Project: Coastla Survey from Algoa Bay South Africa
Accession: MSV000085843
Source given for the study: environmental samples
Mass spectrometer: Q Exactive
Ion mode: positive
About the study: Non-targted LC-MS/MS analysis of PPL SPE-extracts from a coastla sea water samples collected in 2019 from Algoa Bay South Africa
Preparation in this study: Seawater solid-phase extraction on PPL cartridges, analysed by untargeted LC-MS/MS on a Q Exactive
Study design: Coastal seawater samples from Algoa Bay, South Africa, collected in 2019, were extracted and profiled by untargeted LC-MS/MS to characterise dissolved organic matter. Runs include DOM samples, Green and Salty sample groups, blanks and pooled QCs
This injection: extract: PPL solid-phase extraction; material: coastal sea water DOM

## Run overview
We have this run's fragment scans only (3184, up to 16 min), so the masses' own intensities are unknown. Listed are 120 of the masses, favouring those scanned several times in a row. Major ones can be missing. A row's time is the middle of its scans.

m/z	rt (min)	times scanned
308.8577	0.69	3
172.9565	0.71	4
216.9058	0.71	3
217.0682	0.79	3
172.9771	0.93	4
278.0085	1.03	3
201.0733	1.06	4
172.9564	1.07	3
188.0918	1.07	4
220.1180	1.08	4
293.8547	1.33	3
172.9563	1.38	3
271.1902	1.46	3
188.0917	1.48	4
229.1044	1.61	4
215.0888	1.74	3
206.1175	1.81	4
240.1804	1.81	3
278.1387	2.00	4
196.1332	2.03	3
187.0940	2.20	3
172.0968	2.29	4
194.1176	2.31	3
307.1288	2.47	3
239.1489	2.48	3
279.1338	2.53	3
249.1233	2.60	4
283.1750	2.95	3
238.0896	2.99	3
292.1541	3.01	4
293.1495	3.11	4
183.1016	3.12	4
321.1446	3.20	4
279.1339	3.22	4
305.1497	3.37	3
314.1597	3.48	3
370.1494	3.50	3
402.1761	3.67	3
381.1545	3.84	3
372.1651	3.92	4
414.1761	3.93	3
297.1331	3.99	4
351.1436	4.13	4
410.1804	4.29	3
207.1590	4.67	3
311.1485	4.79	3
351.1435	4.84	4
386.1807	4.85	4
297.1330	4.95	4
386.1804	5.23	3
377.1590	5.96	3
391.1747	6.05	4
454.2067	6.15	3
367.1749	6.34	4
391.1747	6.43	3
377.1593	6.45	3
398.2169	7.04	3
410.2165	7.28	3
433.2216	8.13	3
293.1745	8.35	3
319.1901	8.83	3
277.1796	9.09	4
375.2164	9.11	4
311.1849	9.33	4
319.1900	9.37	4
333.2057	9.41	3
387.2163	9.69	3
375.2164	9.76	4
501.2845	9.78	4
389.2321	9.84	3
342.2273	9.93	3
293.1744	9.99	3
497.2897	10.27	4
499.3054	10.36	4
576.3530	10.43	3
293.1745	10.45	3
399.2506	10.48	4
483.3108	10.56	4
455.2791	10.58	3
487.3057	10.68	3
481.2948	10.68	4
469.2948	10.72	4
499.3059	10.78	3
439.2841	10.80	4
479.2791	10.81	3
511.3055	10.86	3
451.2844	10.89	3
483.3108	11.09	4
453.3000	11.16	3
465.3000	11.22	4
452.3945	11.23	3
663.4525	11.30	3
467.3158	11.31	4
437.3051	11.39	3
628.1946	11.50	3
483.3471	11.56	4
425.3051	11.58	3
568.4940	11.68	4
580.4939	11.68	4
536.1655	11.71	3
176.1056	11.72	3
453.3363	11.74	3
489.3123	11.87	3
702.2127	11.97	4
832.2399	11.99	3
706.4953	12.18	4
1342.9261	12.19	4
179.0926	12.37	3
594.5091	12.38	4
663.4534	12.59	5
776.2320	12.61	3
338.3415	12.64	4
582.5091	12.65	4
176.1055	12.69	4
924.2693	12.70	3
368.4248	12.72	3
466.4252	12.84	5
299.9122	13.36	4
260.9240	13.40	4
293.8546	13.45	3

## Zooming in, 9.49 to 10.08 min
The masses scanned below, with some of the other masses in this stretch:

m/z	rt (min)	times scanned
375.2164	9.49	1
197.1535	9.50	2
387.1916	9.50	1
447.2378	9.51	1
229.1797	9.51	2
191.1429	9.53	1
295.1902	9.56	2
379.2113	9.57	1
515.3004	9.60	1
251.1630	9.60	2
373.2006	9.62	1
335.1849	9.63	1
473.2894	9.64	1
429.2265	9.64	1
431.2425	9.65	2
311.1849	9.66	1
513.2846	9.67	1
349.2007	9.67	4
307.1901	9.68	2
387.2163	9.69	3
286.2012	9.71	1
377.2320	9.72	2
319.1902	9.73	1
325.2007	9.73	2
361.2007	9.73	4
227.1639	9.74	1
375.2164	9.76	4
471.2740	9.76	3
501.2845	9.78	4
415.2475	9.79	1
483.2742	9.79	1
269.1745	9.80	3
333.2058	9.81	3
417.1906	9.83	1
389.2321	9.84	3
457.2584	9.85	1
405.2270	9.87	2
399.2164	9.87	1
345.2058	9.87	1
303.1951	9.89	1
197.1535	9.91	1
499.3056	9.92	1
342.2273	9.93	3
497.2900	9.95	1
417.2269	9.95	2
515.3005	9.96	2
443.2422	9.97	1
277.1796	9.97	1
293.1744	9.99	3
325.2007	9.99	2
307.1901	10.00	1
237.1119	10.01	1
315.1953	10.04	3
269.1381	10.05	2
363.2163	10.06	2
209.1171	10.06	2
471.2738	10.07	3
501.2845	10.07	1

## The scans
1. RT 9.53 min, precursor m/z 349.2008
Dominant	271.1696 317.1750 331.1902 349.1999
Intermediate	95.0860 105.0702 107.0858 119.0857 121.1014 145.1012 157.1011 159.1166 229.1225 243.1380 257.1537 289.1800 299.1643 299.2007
C20H29O5+; most likely C20H28O5 as [M+H]+. No structure assigned. Confidence 0.87.
Fragment ions:
349.1999: precursor
331.1902: C20H27O4+ loss of H2O
317.1750: C19H25O4+ loss of CH4O
299.1643: C19H23O3+
289.1800: C18H25O3+ loss of C2H4O2
271.1696: C18H23O2+ loss of C2H6O3
257.1537: C17H21O2+ loss of C3H8O3
243.1380: C16H19O2+
229.1225: C15H17O2+
119.0857: C9H11+
107.0858: C8H11+
105.0702: C8H9+
95.0860: C7H11+

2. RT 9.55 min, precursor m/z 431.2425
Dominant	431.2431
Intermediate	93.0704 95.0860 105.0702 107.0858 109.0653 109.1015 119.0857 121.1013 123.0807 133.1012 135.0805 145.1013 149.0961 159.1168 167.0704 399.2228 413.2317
C25H35O6+; most likely C25H34O6 as [M+H]+. No structure assigned. Confidence 0.83.
Fragment ions:
431.2431: precursor
413.2317: C25H33O5+ loss of H2O
167.0704: C9H11O3+
119.0857: C9H11+
109.1015: C8H13+
109.0653: C7H9O+
107.0858: C8H11+
105.0702: C8H9+
95.0860: C7H11+
93.0704: C7H9+

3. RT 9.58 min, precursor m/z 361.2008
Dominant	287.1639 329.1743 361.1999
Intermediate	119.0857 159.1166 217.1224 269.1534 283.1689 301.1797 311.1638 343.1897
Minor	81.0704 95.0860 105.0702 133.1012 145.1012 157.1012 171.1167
The ion is C21H29O5+. Confidence 1.00.
Fragment ions:
361.1999: precursor
329.1743: C20H25O4+ loss of CH4O
311.1638: C20H23O3+
301.1797: C19H25O3+ loss of C2H4O2
287.1639: C18H23O3+ loss of C3H6O2
283.1689: C19H23O2+ loss of C2H6O3
269.1534: C18H21O2+ loss of C3H8O3
217.1224: C14H17O2+
171.1167: C13H15+
119.0857: C9H11+
105.0702: C8H9+
95.0860: C7H11+
81.0704: C6H9+

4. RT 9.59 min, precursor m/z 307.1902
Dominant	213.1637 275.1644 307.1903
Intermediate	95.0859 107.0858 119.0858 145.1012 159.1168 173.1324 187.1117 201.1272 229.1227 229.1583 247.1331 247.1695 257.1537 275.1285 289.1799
The ion is C18H27O4+. Confidence 1.00.
Fragment ions:
307.1903: precursor
289.1799: C18H25O3+ loss of H2O
275.1644: C17H23O3+ loss of CH4O
257.1537: C17H21O2+
247.1695: C16H23O2+ loss of C2H4O2
247.1331: C15H19O3+ loss of C3H8O
229.1583: C16H21O+ loss of C2H6O3
229.1227: C15H17O2+
213.1637: C16H21+ loss of C2H6O4
201.1272: C14H17O+
173.1324: C13H17+
119.0858: C9H11+
107.0858: C8H11+
95.0859: C7H11+

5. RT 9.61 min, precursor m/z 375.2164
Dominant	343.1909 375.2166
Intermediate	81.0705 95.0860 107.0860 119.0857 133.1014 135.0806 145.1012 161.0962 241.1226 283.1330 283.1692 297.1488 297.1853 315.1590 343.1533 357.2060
The ion is C22H31O5+. Confidence 1.00.
Fragment ions:
375.2166: precursor
357.2060: C22H29O4+ loss of H2O
343.1909: C21H27O4+ loss of CH4O
315.1590: C19H23O4+ loss of C3H8O
297.1853: C20H25O2+ loss of C2H6O3
297.1488: C19H21O3+
283.1692: C19H23O2+ loss of C3H8O3
241.1226: C16H17O2+
119.0857: C9H11+
107.0860: C8H11+
95.0860: C7H11+
81.0705: C6H9+

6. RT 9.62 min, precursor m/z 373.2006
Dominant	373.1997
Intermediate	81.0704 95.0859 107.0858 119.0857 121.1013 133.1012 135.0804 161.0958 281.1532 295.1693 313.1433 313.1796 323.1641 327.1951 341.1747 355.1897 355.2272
The ion is C22H29O5+. Confidence 1.00.
Fragment ions:
373.1997: precursor
341.1747: C21H25O4+ loss of CH4O
327.1951: C21H27O3+ loss of CH2O2
323.1641: C21H23O3+
313.1796: C20H25O3+ loss of C2H4O2
313.1433: C19H21O4+ loss of C3H8O
295.1693: C20H23O2+ loss of C2H6O3
281.1532: C19H21O2+ loss of C3H8O3
119.0857: C9H11+
107.0858: C8H11+
95.0859: C7H11+
81.0704: C6H9+

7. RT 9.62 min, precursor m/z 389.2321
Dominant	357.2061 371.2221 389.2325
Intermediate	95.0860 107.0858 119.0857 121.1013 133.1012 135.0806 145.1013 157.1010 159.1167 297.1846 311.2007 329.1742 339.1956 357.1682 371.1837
The ion is C23H33O5+. Confidence 1.00.
Fragment ions:
389.2325: precursor
371.2221: C23H31O4+ loss of H2O
357.2061: C22H29O4+ loss of CH4O
339.1956: C22H27O3+
311.2007: C21H27O2+ loss of C2H6O3
297.1846: C20H25O2+ loss of C3H8O3
119.0857: C9H11+
107.0858: C8H11+
95.0860: C7H11+

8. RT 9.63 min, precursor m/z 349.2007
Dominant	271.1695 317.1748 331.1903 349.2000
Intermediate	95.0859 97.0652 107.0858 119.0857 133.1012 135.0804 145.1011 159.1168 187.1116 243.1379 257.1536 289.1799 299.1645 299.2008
C20H29O5+; most likely C20H28O5 as [M+H]+. No structure assigned. Confidence 0.70.
Fragment ions:
349.2000: precursor
331.1903: C20H27O4+ loss of H2O
317.1748: C19H25O4+ loss of CH4O
299.1645: C19H23O3+
289.1799: C18H25O3+ loss of C2H4O2
271.1695: C18H23O2+ loss of C2H6O3
257.1536: C17H21O2+ loss of C3H8O3
243.1379: C16H19O2+
119.0857: C9H11+
107.0858: C8H11+
97.0652: C6H9O+
95.0859: C7H11+

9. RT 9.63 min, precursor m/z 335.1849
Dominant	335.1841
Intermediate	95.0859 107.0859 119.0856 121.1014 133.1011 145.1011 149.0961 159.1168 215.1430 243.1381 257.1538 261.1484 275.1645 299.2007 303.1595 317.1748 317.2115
The ion is C19H27O5+. Confidence 1.00.
Fragment ions:
335.1841: precursor
317.1748: C19H25O4+ loss of H2O
303.1595: C18H23O4+ loss of CH4O
275.1645: C17H23O3+ loss of C2H4O2
261.1484: C16H21O3+ loss of C3H6O2
257.1538: C17H21O2+ loss of C2H6O3
243.1381: C16H19O2+ loss of C3H8O3
215.1430: C15H19O+
119.0856: C9H11+
107.0859: C8H11+
95.0859: C7H11+

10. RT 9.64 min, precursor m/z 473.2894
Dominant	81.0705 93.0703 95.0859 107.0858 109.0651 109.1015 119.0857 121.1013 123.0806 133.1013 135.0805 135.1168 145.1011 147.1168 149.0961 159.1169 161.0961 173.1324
The ion is C28H41O6+. This ion alone may not settle the call. Confidence 0.97.
Fragment ions:
173.1324: C13H17+
147.1168: C11H15+
135.1168: C10H15+
119.0857: C9H11+
109.1015: C8H13+
109.0651: C7H9O+
107.0858: C8H11+
95.0859: C7H11+
93.0703: C7H9+
81.0705: C6H9+

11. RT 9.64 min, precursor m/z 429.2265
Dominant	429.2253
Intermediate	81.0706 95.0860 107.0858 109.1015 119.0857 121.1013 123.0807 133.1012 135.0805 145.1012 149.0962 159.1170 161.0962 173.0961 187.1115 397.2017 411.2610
Ion formula probably C25H33O6+. Confidence 0.81.
Fragment ions:
429.2253: precursor
397.2017: C24H29O5+ loss of CH4O
119.0857: C9H11+
109.1015: C8H13+
107.0858: C8H11+
95.0860: C7H11+
81.0706: C6H9+

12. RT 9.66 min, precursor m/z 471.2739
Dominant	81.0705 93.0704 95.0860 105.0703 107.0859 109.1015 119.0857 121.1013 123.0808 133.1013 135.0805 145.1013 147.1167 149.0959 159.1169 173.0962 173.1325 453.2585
The ion is C28H39O6+. Confidence 0.99.
Fragment ions:
173.1325: C13H17+
147.1167: C11H15+
119.0857: C9H11+
109.1015: C8H13+
107.0859: C8H11+
105.0703: C8H9+
95.0860: C7H11+
93.0704: C7H9+
81.0705: C6H9+

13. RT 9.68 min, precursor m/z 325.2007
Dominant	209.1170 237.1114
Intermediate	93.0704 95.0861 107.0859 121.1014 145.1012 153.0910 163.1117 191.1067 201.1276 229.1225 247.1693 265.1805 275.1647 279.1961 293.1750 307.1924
C18H29O5+; most likely C18H28O5 as [M+H]+. No structure assigned. Confidence 0.81.
Fragment ions:
293.1750: C17H25O4+ loss of CH4O
279.1961: C17H27O3+ loss of CH2O2
275.1647: C17H23O3+
265.1805: C16H25O3+ loss of C2H4O2
247.1693: C16H23O2+ loss of C2H6O3
229.1225: C15H17O2+
209.1170: C12H17O3+
191.1067: C12H15O2+
163.1117: C11H15O+
153.0910: C9H13O2+
107.0859: C8H11+
95.0861: C7H11+
93.0704: C7H9+

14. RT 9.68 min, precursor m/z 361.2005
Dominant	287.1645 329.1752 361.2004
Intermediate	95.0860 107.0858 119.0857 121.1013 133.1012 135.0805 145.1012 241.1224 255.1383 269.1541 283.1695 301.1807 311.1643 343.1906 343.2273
The ion is C21H29O5+. Confidence 1.00.
Fragment ions:
361.2004: precursor
343.1906: C21H27O4+ loss of H2O
329.1752: C20H25O4+ loss of CH4O
311.1643: C20H23O3+
301.1807: C19H25O3+ loss of C2H4O2
287.1645: C18H23O3+ loss of C3H6O2
283.1695: C19H23O2+ loss of C2H6O3
269.1541: C18H21O2+ loss of C3H8O3
255.1383: C17H19O2+
241.1224: C16H17O2+
119.0857: C9H11+
107.0858: C8H11+
95.0860: C7H11+

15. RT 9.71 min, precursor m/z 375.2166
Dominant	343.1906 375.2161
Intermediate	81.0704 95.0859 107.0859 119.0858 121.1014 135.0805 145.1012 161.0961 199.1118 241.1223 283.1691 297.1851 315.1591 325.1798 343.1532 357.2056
The ion is C22H31O5+. Confidence 1.00.
Fragment ions:
375.2161: precursor
357.2056: C22H29O4+ loss of H2O
343.1906: C21H27O4+ loss of CH4O
325.1798: C21H25O3+
315.1591: C19H23O4+ loss of C3H8O
297.1851: C20H25O2+ loss of C2H6O3
283.1691: C19H23O2+ loss of C3H8O3
241.1223: C16H17O2+
199.1118: C14H15O+
119.0858: C9H11+
107.0859: C8H11+
95.0859: C7H11+
81.0704: C6H9+

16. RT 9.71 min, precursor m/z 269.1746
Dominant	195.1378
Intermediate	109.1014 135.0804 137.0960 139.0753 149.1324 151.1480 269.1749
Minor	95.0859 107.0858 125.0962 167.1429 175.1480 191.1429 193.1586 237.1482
The ion is C15H25O4+. Confidence 1.00.
Fragment ions:
269.1749: precursor
237.1482: C14H21O3+ loss of CH4O
195.1378: C12H19O2+ loss of C3H6O2
193.1586: C13H21O+ loss of C2H4O3
191.1429: C13H19O+ loss of C2H6O3
175.1480: C13H19+ loss of C2H6O4
167.1429: C11H19O+
151.1480: C11H19+
149.1324: C11H17+
139.0753: C8H11O2+
137.0960: C9H13O+
125.0962: C8H13O+
109.1014: C8H13+
107.0858: C8H11+
95.0859: C7H11+

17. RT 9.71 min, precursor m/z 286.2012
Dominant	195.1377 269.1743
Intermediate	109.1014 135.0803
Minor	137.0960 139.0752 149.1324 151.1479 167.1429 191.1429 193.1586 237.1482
The ion is C15H28NO4+. Confidence 1.00.
Fragment ions:
269.1743: C15H25O4+ loss of NH3
237.1482: C14H21O3+
195.1377: C12H19O2+ loss of C3H9NO2
193.1586: C13H21O+ loss of C2H7NO3
191.1429: C13H19O+
167.1429: C11H19O+
151.1479: C11H19+
149.1324: C11H17+
139.0752: C8H11O2+
137.0960: C9H13O+
109.1014: C8H13+

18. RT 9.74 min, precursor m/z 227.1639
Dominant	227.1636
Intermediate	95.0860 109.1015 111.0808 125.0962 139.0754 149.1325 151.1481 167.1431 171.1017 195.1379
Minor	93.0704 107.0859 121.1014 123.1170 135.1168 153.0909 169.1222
C13H23O3+; most likely C13H22O3 as [M+H]+. No structure assigned. Confidence 0.96.
Fragment ions:
227.1636: precursor
195.1379: C12H19O2+ loss of CH4O
171.1017: C9H15O3+ loss of C4H8
169.1222: C10H17O2+ loss of C3H6O
167.1431: C11H19O+ loss of C2H4O2
153.0909: C9H13O2+ loss of C4H10O
151.1481: C11H19+ loss of C2H4O3
149.1325: C11H17+ loss of C2H6O3
139.0754: C8H11O2+ loss of C5H12O
135.1168: C10H15+ loss of C3H8O3
125.0962: C8H13O+
123.1170: C9H15+
111.0808: C7H11O+
109.1015: C8H13+
107.0859: C8H11+
95.0860: C7H11+
93.0704: C7H9+

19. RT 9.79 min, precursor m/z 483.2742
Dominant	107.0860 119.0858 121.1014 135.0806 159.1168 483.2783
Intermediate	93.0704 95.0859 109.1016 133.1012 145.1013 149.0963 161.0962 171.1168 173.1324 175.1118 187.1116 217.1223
Level 3: related to the [M+H]+ ion of 5-[5-(acetyloxymethyl)-1,2,4a-trimethyl-7-oxo-3,4,8,8a-tetrahydro-2H-naphthalen-1-yl]-3-methylpentanoic acid, CC(=O)OCC1=CC(=O)CC2C1(C)CCC(C)C2(C)CCC(C)CC(=O)O, with +C7H4O (+104.0262 Da). Formula C29H38O6, [M+H]+. The scaffold is a hypothesis.
Fragment ions:
483.2783: precursor
173.1324: C13H17+
171.1168: C13H15+
119.0858: C9H11+
109.1016: C8H13+
107.0860: C8H11+
95.0859: C7H11+
93.0704: C7H9+

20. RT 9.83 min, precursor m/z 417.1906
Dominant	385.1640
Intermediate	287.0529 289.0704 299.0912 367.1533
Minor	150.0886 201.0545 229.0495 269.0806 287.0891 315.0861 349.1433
C23H29O7+; most likely C23H28O7 as [M+H]+. No structure assigned. Confidence 0.84.
Fragment ions:
385.1640: C22H25O6+ loss of CH4O
349.1433: C22H21O4+
315.0861: C17H15O6+
299.0912: C17H15O5+
289.0704: C15H13O6+
269.0806: C16H13O4+
229.0495: C13H9O4+
201.0545: C12H9O3+

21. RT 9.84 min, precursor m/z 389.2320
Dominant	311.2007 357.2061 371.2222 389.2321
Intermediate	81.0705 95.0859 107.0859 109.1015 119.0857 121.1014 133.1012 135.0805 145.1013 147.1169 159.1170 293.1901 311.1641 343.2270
The ion is C23H33O5+. Confidence 1.00.
Fragment ions:
389.2321: precursor
371.2222: C23H31O4+ loss of H2O
357.2061: C22H29O4+ loss of CH4O
343.2270: C22H31O3+ loss of CH2O2
311.2007: C21H27O2+ loss of C2H6O3
311.1641: C20H23O3+
293.1901: C21H25O+
147.1169: C11H15+
119.0857: C9H11+
109.1015: C8H13+
107.0859: C8H11+
95.0859: C7H11+
81.0705: C6H9+

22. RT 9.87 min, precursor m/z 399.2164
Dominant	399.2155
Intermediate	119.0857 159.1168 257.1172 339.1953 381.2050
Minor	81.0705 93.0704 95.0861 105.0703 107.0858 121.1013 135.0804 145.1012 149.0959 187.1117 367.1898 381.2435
The ion is C24H31O5+. Confidence 0.99.
Structure candidates for C24H30O5 [M+H]+, most likely first:
COC(=O)C1CC2=CC(=O)CCC2(C)C2=CCC3(C)C(CCC34CCC(=O)O4)C21 25%
other 75%
Fragment ions:
399.2155: precursor
339.1953: C22H27O3+ loss of C2H4O2
257.1172: C16H17O3+
119.0857: C9H11+
107.0858: C8H11+
105.0703: C8H9+
95.0861: C7H11+
93.0704: C7H9+
81.0705: C6H9+

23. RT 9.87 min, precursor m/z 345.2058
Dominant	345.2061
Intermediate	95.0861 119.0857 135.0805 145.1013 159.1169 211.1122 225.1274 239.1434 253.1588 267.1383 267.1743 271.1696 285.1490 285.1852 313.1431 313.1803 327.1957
The ion is C21H29O4+. Confidence 1.00.
Fragment ions:
345.2061: precursor
327.1957: C21H27O3+ loss of H2O
313.1803: C20H25O3+ loss of CH4O
285.1852: C19H25O2+ loss of C2H4O2
285.1490: C18H21O3+ loss of C3H8O
271.1696: C18H23O2+ loss of C3H6O2
267.1743: C19H23O+ loss of C2H6O3
267.1383: C18H19O2+
253.1588: C18H21O+ loss of C3H8O3
239.1434: C17H19O+
225.1274: C16H17O+
211.1122: C15H15O+
119.0857: C9H11+
95.0861: C7H11+

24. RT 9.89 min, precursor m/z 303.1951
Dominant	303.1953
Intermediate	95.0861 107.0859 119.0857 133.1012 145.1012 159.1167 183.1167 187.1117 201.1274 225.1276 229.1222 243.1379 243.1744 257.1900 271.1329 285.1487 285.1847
The ion is C19H27O3+. Confidence 0.99.
Fragment ions:
303.1953: precursor
285.1847: C19H25O2+ loss of H2O
257.1900: C18H25O+ loss of CH2O2
243.1744: C17H23O+ loss of C2H4O2
243.1379: C16H19O2+ loss of C3H8O
229.1222: C15H17O2+ loss of C4H10O
225.1276: C16H17O+
201.1274: C14H17O+
183.1167: C14H15+
119.0857: C9H11+
107.0859: C8H11+
95.0861: C7H11+

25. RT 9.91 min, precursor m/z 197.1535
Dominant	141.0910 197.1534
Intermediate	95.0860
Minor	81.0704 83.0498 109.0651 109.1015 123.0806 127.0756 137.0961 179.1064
The ion is C12H21O2+. Confidence 1.00.
Fragment ions:
197.1534: precursor
141.0910: C8H13O2+ loss of C4H8
137.0961: C9H13O+ loss of C3H8O
127.0756: C7H11O2+ loss of C5H10
109.1015: C8H13+ loss of C4H8O2
109.0651: C7H9O+ loss of C5H12O
95.0860: C7H11+
83.0498: C5H7O+
81.0704: C6H9+

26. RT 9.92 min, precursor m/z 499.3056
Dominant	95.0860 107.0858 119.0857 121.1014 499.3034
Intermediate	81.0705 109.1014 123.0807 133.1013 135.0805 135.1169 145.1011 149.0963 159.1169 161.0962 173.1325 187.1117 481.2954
The ion is C30H43O6+. Confidence 1.00.
Fragment ions:
499.3034: precursor
481.2954: C30H41O5+ loss of H2O
173.1325: C13H17+
135.1169: C10H15+
119.0857: C9H11+
109.1014: C8H13+
107.0858: C8H11+
95.0860: C7H11+
81.0705: C6H9+

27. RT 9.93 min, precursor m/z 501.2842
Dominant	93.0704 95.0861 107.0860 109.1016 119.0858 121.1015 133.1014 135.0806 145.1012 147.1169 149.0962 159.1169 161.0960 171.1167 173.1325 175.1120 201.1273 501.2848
C29H41O7+ fits the precursor's mass; [M+H]+ of C29H40O7. Structure not assigned.
Fragment ions:
501.2848: precursor
201.1273: C14H17O+
173.1325: C13H17+
171.1167: C13H15+
147.1169: C11H15+
119.0858: C9H11+
109.1016: C8H13+
107.0860: C8H11+
95.0861: C7H11+
93.0704: C7H9+

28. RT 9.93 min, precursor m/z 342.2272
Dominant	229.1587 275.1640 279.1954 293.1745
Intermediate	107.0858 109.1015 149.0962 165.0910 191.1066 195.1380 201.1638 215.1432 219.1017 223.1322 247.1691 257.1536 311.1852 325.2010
The ion is C18H32NO5+. Confidence 1.00.
Fragment ions:
325.2010: C18H29O5+ loss of NH3
311.1852: C17H27O5+ loss of CH5N
293.1745: C17H25O4+
279.1954: C17H27O3+ loss of CH5NO2
275.1640: C17H23O3+
257.1536: C17H21O2+
247.1691: C16H23O2+
229.1587: C16H21O+
215.1432: C15H19O+
201.1638: C15H21+
195.1380: C12H19O2+
165.0910: C10H13O2+
109.1015: C8H13+
107.0858: C8H11+

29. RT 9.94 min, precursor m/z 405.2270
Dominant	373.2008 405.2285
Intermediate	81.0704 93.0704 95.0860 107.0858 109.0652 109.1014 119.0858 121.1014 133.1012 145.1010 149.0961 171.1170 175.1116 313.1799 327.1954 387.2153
The ion is C23H33O6+. Confidence 1.00.
Fragment ions:
405.2285: precursor
373.2008: C22H29O5+ loss of CH4O
327.1954: C21H27O3+ loss of C2H6O3
313.1799: C20H25O3+ loss of C3H8O3
171.1170: C13H15+
119.0858: C9H11+
109.1014: C8H13+
109.0652: C7H9O+
107.0858: C8H11+
95.0860: C7H11+
93.0704: C7H9+
81.0704: C6H9+

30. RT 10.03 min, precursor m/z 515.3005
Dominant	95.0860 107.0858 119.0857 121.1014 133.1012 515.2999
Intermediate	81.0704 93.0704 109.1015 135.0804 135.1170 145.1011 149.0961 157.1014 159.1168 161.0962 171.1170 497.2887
The ion is C30H43O7+. Confidence 1.00.
Fragment ions:
515.2999: precursor
171.1170: C13H15+
135.1170: C10H15+
119.0857: C9H11+
109.1015: C8H13+
107.0858: C8H11+
95.0860: C7H11+
93.0704: C7H9+
81.0704: C6H9+

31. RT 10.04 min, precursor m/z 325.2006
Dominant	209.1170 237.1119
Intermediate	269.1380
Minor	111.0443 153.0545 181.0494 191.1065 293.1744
Ion formula probably C18H29O5+. Confidence 0.84.
Fragment ions:
293.1744: C17H25O4+ loss of CH4O
269.1380: C14H21O5+ loss of C4H8
237.1119: C13H17O4+ loss of C5H12O
209.1170: C12H17O3+
191.1065: C12H15O2+
181.0494: C9H9O4+
153.0545: C8H9O3+
111.0443: C6H7O2+

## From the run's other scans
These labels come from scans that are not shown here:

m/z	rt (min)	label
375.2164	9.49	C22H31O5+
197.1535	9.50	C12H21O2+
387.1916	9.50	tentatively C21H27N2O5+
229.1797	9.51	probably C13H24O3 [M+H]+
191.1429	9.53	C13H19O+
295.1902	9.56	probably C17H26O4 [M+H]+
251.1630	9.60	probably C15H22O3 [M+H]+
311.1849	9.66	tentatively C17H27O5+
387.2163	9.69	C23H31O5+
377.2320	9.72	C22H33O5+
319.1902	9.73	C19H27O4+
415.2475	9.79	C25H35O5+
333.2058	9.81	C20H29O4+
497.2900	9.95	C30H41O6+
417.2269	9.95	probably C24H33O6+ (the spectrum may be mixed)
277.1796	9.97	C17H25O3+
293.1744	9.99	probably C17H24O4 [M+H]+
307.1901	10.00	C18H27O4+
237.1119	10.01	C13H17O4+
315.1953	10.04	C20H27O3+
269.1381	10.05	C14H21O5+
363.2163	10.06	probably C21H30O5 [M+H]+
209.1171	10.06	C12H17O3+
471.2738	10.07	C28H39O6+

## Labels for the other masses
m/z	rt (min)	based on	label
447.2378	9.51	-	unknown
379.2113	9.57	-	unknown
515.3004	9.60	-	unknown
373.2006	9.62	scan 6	C22H29O5+
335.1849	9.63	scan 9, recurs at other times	C19H27O5+ (perhaps background, or a peak's tail)
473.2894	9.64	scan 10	probably C28H41O6+
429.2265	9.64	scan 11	tentatively C25H33O6+
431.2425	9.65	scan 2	probably C25H34O6 [M+H]+
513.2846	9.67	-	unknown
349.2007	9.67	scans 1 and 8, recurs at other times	probably C20H28O5 [M+H]+ (perhaps background, or a peak's tail)
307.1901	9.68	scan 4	C18H27O4+
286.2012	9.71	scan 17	C15H28NO4+
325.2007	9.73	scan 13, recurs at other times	probably C18H28O5 [M+H]+ (perhaps background, or a peak's tail)
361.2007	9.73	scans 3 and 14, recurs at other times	C21H29O5+ (perhaps background, or a peak's tail)
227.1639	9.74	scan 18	probably C13H22O3 [M+H]+
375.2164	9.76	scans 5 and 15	C22H31O5+
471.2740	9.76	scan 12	C28H39O6+
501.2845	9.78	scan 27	probably C29H40O7 [M+H]+
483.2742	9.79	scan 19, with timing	probably [M+H-H2O]+ of the molecule that gives 501.2845 (C29H40O7)
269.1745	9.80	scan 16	C15H25O4+
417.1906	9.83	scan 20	probably C23H28O7 [M+H]+
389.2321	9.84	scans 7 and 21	C23H33O5+
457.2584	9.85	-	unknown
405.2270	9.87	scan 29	C23H33O6+
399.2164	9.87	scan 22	C24H31O5+
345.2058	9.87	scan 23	C21H29O4+
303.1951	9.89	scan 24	C19H27O3+
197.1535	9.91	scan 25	C12H21O2+
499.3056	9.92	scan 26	C30H43O6+
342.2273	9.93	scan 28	C18H32NO5+
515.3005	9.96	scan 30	C30H43O7+
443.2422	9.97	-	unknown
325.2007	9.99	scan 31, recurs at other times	tentatively C18H29O5+ (perhaps background, or a peak's tail)
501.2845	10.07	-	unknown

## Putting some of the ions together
- At 9.78 min, 2 masses probably come from one molecule, C29H40O7: 501.2845 [M+H]+ and 483.2742 [M+H-H2O]+.